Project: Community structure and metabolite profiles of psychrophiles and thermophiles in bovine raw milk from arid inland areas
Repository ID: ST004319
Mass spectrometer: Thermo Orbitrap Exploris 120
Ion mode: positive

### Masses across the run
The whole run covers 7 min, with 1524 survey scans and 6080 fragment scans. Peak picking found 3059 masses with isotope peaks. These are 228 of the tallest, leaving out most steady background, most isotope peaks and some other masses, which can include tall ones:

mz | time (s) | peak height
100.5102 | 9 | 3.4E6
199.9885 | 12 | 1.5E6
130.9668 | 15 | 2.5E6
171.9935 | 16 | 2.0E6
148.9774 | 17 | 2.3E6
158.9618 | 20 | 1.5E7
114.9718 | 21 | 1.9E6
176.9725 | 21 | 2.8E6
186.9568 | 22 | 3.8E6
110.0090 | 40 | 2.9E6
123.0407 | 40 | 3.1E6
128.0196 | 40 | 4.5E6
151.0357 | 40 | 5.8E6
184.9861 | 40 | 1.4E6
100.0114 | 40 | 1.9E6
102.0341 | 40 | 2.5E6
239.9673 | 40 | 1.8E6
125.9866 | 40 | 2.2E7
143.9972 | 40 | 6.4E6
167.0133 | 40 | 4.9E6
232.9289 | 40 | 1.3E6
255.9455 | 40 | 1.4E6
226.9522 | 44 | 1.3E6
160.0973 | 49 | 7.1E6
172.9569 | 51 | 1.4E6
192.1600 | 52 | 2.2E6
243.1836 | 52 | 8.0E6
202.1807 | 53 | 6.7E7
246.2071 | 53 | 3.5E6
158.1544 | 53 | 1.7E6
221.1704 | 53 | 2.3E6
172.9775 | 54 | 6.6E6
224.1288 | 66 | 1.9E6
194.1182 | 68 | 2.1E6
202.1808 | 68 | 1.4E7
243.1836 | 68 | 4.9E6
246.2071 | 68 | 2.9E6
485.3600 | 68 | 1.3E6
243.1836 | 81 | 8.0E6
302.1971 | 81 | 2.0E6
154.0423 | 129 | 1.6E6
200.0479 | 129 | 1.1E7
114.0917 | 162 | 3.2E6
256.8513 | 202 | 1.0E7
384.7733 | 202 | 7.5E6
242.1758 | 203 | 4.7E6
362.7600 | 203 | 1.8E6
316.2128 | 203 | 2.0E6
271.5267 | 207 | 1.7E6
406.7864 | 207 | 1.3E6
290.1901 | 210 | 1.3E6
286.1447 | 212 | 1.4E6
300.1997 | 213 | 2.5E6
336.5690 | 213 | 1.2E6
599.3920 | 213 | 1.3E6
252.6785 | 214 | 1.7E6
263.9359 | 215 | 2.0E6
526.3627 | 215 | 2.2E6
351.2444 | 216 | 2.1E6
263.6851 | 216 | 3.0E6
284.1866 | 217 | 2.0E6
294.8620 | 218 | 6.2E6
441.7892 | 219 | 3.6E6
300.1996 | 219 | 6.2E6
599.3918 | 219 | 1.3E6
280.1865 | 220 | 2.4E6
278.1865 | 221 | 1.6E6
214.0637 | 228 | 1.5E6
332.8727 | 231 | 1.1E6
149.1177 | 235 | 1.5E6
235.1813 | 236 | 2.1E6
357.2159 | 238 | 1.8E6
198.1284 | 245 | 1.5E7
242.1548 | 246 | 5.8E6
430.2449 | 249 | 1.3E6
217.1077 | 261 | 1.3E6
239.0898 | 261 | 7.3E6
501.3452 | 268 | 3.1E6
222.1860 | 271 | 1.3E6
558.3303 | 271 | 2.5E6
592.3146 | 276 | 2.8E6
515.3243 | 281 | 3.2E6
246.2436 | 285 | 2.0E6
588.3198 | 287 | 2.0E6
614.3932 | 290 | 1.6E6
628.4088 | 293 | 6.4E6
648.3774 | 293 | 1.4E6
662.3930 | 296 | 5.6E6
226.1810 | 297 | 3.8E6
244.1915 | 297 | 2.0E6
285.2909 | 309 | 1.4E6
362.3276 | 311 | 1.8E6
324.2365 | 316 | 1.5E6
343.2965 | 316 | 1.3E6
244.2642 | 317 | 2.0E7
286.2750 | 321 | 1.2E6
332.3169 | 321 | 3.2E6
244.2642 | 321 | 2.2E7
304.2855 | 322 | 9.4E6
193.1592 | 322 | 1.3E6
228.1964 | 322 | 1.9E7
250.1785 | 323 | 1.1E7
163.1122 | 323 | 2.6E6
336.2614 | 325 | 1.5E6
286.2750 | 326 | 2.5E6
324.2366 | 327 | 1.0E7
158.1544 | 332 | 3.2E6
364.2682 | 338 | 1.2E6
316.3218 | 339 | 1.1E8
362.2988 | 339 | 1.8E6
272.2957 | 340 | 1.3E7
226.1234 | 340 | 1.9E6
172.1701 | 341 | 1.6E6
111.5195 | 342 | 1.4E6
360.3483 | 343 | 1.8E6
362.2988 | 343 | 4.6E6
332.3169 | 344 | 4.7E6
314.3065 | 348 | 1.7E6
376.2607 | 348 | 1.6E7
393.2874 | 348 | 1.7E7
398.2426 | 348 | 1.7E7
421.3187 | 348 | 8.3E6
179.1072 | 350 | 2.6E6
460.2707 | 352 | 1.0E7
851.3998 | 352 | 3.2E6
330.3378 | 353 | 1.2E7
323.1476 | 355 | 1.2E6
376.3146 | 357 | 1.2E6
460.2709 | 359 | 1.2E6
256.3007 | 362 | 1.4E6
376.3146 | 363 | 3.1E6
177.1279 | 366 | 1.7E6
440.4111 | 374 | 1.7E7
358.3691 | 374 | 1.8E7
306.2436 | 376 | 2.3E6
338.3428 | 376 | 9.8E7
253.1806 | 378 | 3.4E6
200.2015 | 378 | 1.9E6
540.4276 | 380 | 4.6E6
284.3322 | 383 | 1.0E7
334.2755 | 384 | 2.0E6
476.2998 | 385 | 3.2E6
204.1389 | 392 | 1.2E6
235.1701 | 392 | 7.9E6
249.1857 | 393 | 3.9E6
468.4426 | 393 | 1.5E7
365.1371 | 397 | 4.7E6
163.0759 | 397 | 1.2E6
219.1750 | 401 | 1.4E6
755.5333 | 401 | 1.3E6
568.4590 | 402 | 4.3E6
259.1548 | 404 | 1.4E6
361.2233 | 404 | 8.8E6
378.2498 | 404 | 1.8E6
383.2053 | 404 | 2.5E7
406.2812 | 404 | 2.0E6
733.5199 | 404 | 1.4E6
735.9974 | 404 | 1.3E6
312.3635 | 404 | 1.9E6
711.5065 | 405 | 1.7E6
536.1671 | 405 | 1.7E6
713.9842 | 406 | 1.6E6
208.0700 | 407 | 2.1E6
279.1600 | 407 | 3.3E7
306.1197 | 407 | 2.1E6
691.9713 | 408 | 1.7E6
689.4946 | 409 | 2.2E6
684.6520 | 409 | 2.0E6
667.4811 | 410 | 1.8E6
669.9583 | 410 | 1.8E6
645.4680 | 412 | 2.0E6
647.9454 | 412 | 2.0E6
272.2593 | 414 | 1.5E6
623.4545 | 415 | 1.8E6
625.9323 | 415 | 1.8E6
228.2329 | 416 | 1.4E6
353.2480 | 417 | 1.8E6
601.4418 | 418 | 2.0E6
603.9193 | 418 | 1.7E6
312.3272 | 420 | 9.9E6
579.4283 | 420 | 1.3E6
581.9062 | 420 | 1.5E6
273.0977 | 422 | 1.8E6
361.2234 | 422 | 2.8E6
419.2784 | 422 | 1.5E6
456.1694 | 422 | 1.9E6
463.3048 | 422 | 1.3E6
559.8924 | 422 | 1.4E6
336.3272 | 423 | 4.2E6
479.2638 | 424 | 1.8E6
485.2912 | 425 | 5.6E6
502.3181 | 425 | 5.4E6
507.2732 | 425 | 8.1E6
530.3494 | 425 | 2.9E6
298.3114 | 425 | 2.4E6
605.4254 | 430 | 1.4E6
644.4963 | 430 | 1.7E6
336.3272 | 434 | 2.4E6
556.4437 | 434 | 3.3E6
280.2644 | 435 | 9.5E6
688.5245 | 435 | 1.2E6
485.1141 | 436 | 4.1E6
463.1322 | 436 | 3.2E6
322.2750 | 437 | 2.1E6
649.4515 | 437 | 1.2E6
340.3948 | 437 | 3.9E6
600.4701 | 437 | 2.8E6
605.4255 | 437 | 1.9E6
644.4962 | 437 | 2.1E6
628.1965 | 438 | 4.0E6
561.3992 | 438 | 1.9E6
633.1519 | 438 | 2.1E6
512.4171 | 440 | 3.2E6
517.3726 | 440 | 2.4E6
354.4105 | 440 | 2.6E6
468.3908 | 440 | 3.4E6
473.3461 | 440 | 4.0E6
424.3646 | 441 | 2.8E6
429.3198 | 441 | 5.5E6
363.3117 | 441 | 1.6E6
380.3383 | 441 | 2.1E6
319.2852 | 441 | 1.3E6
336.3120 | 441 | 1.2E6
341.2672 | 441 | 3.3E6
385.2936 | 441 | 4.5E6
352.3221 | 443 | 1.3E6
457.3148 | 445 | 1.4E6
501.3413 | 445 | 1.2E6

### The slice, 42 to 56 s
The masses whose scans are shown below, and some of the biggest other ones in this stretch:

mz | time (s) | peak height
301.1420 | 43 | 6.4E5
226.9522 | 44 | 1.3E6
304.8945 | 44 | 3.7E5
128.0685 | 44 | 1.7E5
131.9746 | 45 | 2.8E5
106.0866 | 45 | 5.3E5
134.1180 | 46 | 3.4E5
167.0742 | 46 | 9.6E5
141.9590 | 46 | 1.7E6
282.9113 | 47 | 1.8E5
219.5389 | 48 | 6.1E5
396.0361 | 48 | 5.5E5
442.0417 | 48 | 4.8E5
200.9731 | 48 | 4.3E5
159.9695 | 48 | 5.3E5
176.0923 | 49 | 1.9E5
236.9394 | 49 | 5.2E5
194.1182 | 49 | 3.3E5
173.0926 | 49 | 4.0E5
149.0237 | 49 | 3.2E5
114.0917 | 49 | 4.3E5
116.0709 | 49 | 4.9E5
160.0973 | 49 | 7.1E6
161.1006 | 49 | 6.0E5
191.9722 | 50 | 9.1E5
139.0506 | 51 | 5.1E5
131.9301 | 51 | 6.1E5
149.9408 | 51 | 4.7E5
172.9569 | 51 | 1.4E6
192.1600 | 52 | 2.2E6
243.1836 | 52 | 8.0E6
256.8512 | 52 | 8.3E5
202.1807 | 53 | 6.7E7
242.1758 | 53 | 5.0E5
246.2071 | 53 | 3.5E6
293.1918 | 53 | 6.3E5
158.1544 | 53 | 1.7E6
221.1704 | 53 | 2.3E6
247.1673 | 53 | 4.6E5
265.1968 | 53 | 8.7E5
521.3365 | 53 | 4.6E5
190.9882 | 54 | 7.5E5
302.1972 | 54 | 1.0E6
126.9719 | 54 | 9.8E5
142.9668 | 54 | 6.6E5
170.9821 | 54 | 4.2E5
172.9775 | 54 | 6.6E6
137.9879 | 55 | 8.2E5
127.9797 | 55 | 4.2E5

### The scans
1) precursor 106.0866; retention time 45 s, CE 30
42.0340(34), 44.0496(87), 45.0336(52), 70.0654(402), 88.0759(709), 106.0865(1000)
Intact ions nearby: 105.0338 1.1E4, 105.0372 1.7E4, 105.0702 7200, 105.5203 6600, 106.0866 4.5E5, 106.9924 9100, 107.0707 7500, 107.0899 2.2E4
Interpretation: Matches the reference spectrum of Diethanolamine. Formula C4H11NO2, ion [M+H]+, structure OCCNCCO.
Peak formulas, by exact mass: m/z 42.0340 C2H4N+ | m/z 44.0496 C2H6N+ (loss of C2H6O2) | m/z 45.0336 C2H5O+ (loss of C2H7NO) | m/z 70.0654 C4H8N+ (loss of 2 H2O) | m/z 88.0759 C4H10NO+ (loss of H2O) | m/z 106.0865 C4H12NO2+ precursor

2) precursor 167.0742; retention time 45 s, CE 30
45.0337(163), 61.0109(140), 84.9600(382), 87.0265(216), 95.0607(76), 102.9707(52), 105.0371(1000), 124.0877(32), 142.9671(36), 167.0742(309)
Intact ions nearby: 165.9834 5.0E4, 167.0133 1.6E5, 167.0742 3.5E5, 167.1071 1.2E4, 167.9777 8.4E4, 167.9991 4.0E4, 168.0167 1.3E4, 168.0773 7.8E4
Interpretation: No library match. No confident formula. By mass alone: 45.0337 C2H5O+.

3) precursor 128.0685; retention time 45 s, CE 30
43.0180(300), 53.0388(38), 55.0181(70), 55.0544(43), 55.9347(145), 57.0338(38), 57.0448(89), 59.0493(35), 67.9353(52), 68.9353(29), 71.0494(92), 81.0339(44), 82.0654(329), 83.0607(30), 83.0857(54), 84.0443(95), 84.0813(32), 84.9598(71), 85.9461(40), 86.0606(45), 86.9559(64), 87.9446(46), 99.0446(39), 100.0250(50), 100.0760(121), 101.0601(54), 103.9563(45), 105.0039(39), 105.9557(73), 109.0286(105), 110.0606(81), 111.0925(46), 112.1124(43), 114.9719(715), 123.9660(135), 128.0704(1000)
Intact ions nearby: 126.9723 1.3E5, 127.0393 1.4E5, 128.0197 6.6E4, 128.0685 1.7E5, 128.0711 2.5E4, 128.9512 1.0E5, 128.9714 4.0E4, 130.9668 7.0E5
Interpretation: Comes out with scan 1, and together they fit one molecule, C4H11NO2, as [M+H]+ there and [M+Na]+ here. Without that clue: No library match. No confident formula. By mass alone: 86.0606 C4H8NO+, 84.0443 C4H6NO+, 57.0448 C2H5N2+.

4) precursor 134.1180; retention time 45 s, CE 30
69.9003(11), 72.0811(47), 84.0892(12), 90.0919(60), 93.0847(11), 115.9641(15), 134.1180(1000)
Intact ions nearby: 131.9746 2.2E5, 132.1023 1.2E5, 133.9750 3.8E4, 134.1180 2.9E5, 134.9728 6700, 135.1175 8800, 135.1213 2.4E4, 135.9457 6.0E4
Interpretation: Composition C6H16NO2+; not identified further. Confidence 0.98.
Peak formulas, by exact mass: m/z 72.0811 C4H10N+ (loss of C2H6O2) | m/z 90.0919 C4H12NO+ (loss of C2H4O) | m/z 134.1180 C6H16NO2+ precursor

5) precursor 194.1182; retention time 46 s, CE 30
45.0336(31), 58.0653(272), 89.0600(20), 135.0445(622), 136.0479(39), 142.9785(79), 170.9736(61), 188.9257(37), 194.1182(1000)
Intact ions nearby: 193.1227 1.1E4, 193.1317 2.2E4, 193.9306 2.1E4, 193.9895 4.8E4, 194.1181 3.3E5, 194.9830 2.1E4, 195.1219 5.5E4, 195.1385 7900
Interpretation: Tentatively (4-carboxyphenyl)methyl-trimethylazanium, C[N+](C)(C)Cc1ccc(C(=O)O)cc1 (C11H16NO2, [M]+). Confidence 0.55.
Peak formulas, by exact mass: m/z 45.0336 C2H5O+ (loss of C9H11NO) | m/z 58.0653 C3H8N+ (loss of C8H8O2) | m/z 135.0445 C8H7O2+ (loss of C3H9N) | m/z 194.1182 C11H16NO2+ precursor
Ranked candidates for C11H16NO2 [M]+: (4-carboxyphenyl)methyl-trimethylazanium, C[N+](C)(C)Cc1ccc(C(=O)O)cc1 (0.55) | (3-carboxyphenyl)methyl-trimethylazanium, C[N+](C)(C)Cc1cccc(C(=O)O)c1 (0.06) | not listed (0.39)

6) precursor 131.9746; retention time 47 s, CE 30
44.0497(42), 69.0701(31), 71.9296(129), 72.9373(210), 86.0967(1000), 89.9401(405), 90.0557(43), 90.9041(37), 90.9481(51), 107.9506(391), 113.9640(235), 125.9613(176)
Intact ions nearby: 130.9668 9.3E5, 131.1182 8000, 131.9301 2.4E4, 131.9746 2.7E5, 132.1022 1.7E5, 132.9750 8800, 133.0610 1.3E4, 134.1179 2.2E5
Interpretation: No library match. No confident formula. Mass differences fit H2O to 113.9640.

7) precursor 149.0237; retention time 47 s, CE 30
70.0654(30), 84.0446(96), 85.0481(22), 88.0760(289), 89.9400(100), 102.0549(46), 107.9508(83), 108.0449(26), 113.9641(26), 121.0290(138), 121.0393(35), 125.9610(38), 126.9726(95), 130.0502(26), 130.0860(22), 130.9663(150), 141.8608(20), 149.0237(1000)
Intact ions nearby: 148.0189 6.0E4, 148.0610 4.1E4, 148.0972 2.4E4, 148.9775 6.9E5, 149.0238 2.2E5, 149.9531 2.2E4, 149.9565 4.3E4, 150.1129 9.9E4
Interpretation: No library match. No confident formula. Mass differences fit CO to 121.0290. By mass alone: 102.0549 C4H8NO2+, 84.0446 C4H6NO+, 70.0654 C4H8N+. Possible markers: 84.0446 (glutamate or glutamine fragment). The spectrum may be mixed.

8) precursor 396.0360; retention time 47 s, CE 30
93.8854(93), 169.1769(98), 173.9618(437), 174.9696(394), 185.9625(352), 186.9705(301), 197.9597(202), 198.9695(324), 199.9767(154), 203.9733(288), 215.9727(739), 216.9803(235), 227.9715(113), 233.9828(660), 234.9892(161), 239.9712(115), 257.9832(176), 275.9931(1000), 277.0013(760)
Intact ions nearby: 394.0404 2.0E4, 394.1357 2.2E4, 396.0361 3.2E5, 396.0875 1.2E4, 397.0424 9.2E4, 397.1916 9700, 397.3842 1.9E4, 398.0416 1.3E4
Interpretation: Reads as inorganic or metal-containing ion. Confidence 0.80.

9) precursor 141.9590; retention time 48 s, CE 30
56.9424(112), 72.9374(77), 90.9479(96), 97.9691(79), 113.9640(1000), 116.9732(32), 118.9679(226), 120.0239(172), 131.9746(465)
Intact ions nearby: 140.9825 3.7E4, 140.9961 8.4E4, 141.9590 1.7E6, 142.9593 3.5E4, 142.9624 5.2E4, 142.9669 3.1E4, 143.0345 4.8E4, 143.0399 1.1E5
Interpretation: Reads as inorganic or metal-containing ion. Confidence 0.80.

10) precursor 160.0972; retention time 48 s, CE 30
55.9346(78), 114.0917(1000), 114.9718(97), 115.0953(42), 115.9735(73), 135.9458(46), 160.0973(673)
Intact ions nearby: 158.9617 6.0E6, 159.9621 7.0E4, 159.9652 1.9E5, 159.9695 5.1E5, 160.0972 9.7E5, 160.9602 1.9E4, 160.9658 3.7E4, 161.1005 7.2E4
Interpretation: Likely formula C7H13NO3 ([M+H]+, ion C7H14NO3+). Confidence 0.99.
Peak formulas, by exact mass: m/z 114.0917 C6H12NO+ (loss of CH2O2) | m/z 160.0973 C7H14NO3+ precursor

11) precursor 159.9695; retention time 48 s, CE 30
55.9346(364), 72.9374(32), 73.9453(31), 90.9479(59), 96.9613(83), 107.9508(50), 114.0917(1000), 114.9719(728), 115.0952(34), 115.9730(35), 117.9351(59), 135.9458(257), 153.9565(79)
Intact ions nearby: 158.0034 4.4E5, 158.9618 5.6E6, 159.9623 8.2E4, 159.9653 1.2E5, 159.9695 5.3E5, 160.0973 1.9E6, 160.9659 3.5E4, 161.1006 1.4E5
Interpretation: Reads as inorganic or metal-containing ion. Confidence 0.80. The spectrum may be mixed.

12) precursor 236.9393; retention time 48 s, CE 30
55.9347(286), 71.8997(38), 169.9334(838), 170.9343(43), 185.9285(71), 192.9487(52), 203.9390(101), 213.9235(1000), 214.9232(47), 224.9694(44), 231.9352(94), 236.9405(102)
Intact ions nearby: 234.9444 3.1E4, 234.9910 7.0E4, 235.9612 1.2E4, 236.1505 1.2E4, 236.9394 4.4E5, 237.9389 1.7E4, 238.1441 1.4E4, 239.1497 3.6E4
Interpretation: Reads as iron adduct ion (FeC4H7NO5S+). Confidence 0.65.

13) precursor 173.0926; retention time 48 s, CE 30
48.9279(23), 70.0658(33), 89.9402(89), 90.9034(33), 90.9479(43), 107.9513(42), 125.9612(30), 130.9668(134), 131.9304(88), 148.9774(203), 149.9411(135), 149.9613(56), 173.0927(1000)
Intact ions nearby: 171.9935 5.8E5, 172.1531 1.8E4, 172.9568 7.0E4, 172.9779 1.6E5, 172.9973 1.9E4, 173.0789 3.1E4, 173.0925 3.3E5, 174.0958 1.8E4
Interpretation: Ion formula probably C7H13N2O3+. The call may need more than this one scan.

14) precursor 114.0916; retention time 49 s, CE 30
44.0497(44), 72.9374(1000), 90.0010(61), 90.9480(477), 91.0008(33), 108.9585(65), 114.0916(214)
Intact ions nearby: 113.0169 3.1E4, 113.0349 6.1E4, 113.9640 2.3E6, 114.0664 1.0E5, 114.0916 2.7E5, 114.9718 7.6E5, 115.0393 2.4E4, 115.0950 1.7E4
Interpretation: Ion formula probably C6H12NO+. Much of the strong signal is not assigned to this ion. The spectrum may be mixed.

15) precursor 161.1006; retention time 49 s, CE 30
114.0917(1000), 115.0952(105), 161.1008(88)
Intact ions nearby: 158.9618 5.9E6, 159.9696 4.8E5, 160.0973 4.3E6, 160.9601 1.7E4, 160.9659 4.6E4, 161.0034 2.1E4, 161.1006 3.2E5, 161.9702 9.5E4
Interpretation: Likely formula C7H13NO3 ([M+H]+, ion C7H14NO3+). The selected precursor is its M+1 isotope peak. Confidence 0.92.

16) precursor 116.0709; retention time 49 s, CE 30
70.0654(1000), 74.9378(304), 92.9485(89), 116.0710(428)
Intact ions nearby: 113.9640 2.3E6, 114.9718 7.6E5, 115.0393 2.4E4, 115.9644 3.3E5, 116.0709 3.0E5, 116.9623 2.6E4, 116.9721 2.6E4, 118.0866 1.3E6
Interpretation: Proline, O=C(O)C1CCCN1; C5H9NO2, [M+H]+. No standard was run. Confidence 0.96. Likely class: Carboxylic acids and derivatives.
Peak formulas, by exact mass: m/z 70.0654 C4H8N+ pyrrolinium (proline/pyrrolidine immonium) | m/z 116.0710 C5H10NO2+ precursor
Ranked candidates for C5H9NO2 [M+H]+: Proline, O=C(O)C1CCCN1 (0.96) | not listed (0.04)

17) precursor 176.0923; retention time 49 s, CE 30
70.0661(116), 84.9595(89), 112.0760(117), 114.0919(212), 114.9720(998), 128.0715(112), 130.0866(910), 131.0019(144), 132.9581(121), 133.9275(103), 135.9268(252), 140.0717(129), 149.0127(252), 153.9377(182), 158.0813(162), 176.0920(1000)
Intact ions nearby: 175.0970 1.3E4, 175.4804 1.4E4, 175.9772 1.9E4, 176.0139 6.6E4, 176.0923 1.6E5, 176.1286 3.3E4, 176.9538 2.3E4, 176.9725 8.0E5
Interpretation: Likely formula C7H13NO4 ([M+H]+, ion C7H14NO4+).

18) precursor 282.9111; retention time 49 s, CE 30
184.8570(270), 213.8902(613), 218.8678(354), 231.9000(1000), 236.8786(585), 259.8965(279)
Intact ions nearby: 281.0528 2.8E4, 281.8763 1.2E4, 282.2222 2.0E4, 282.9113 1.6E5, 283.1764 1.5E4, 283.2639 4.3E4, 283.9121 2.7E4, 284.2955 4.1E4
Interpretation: Reads as inorganic or metal-containing ion. Confidence 0.80.

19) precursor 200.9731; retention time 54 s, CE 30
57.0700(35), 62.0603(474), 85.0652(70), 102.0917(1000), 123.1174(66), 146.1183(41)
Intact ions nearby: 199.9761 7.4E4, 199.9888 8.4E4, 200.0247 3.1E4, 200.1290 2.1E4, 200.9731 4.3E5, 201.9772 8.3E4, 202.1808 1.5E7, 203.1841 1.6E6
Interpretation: Reads as inorganic or metal-containing ion. A better scan would help confirm this. Confidence 0.78.

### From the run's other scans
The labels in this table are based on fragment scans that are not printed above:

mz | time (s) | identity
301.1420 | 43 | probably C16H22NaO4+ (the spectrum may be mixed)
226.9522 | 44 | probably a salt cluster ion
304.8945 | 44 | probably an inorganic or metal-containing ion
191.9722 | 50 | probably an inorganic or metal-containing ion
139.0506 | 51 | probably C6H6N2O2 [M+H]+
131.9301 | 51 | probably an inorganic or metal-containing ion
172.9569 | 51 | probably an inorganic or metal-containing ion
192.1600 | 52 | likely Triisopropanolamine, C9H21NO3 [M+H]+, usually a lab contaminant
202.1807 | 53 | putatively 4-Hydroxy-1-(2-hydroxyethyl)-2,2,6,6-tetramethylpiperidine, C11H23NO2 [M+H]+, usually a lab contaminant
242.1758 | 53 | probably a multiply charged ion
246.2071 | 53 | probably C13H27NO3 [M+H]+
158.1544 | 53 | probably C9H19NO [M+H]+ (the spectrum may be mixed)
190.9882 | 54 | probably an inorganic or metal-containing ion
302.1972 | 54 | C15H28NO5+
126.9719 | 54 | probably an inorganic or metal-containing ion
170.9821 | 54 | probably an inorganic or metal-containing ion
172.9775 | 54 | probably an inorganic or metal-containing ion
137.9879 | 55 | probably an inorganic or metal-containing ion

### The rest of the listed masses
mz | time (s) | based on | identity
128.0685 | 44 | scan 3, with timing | probably [M+Na]+ of the molecule that gives 106.0866 (putatively Diethanolamine), usually a lab contaminant
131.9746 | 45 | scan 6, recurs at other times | unassigned (perhaps background, or a peak's tail)
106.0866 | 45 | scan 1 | putatively Diethanolamine, C4H11NO2 [M+H]+, usually a lab contaminant
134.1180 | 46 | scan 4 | C6H16NO2+
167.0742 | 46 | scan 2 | unassigned
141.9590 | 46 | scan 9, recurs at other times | probably an inorganic or metal-containing ion (perhaps background, or a peak's tail)
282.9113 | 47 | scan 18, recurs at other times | probably an inorganic or metal-containing ion (perhaps background, or a peak's tail)
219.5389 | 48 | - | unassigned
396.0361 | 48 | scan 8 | probably an inorganic or metal-containing ion
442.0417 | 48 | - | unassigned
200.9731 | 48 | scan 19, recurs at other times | probably an inorganic or metal-containing ion (perhaps background, or a peak's tail)
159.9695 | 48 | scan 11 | probably an inorganic or metal-containing ion
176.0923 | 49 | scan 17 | probably C7H13NO4 [M+H]+
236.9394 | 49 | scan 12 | probably an iron adduct ion
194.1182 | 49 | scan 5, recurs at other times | tentatively (4-carboxyphenyl)methyl-trimethylazanium, C11H16NO2 [M]+, usually a lab contaminant (perhaps background, or a peak's tail)
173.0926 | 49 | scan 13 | tentatively C7H13N2O3+
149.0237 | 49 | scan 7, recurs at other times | unassigned (perhaps background, or a peak's tail)
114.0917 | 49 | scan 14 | tentatively C6H12NO+ (the spectrum may be mixed)
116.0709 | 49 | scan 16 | Proline, C5H9NO2 [M+H]+
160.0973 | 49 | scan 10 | probably C7H13NO3 [M+H]+
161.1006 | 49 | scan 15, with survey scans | probably an isotope peak of 160.0973
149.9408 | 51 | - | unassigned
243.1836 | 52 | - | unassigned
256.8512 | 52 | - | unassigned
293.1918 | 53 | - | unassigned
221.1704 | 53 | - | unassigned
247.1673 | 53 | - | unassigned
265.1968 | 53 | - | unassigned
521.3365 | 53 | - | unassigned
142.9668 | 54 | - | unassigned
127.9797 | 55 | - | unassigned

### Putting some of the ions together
- At 45 s, 2 masses probably come from one molecule, putatively Diethanolamine (C4H11NO2), usually a lab contaminant: 106.0866 [M+H]+ and 128.0685 [M+Na]+.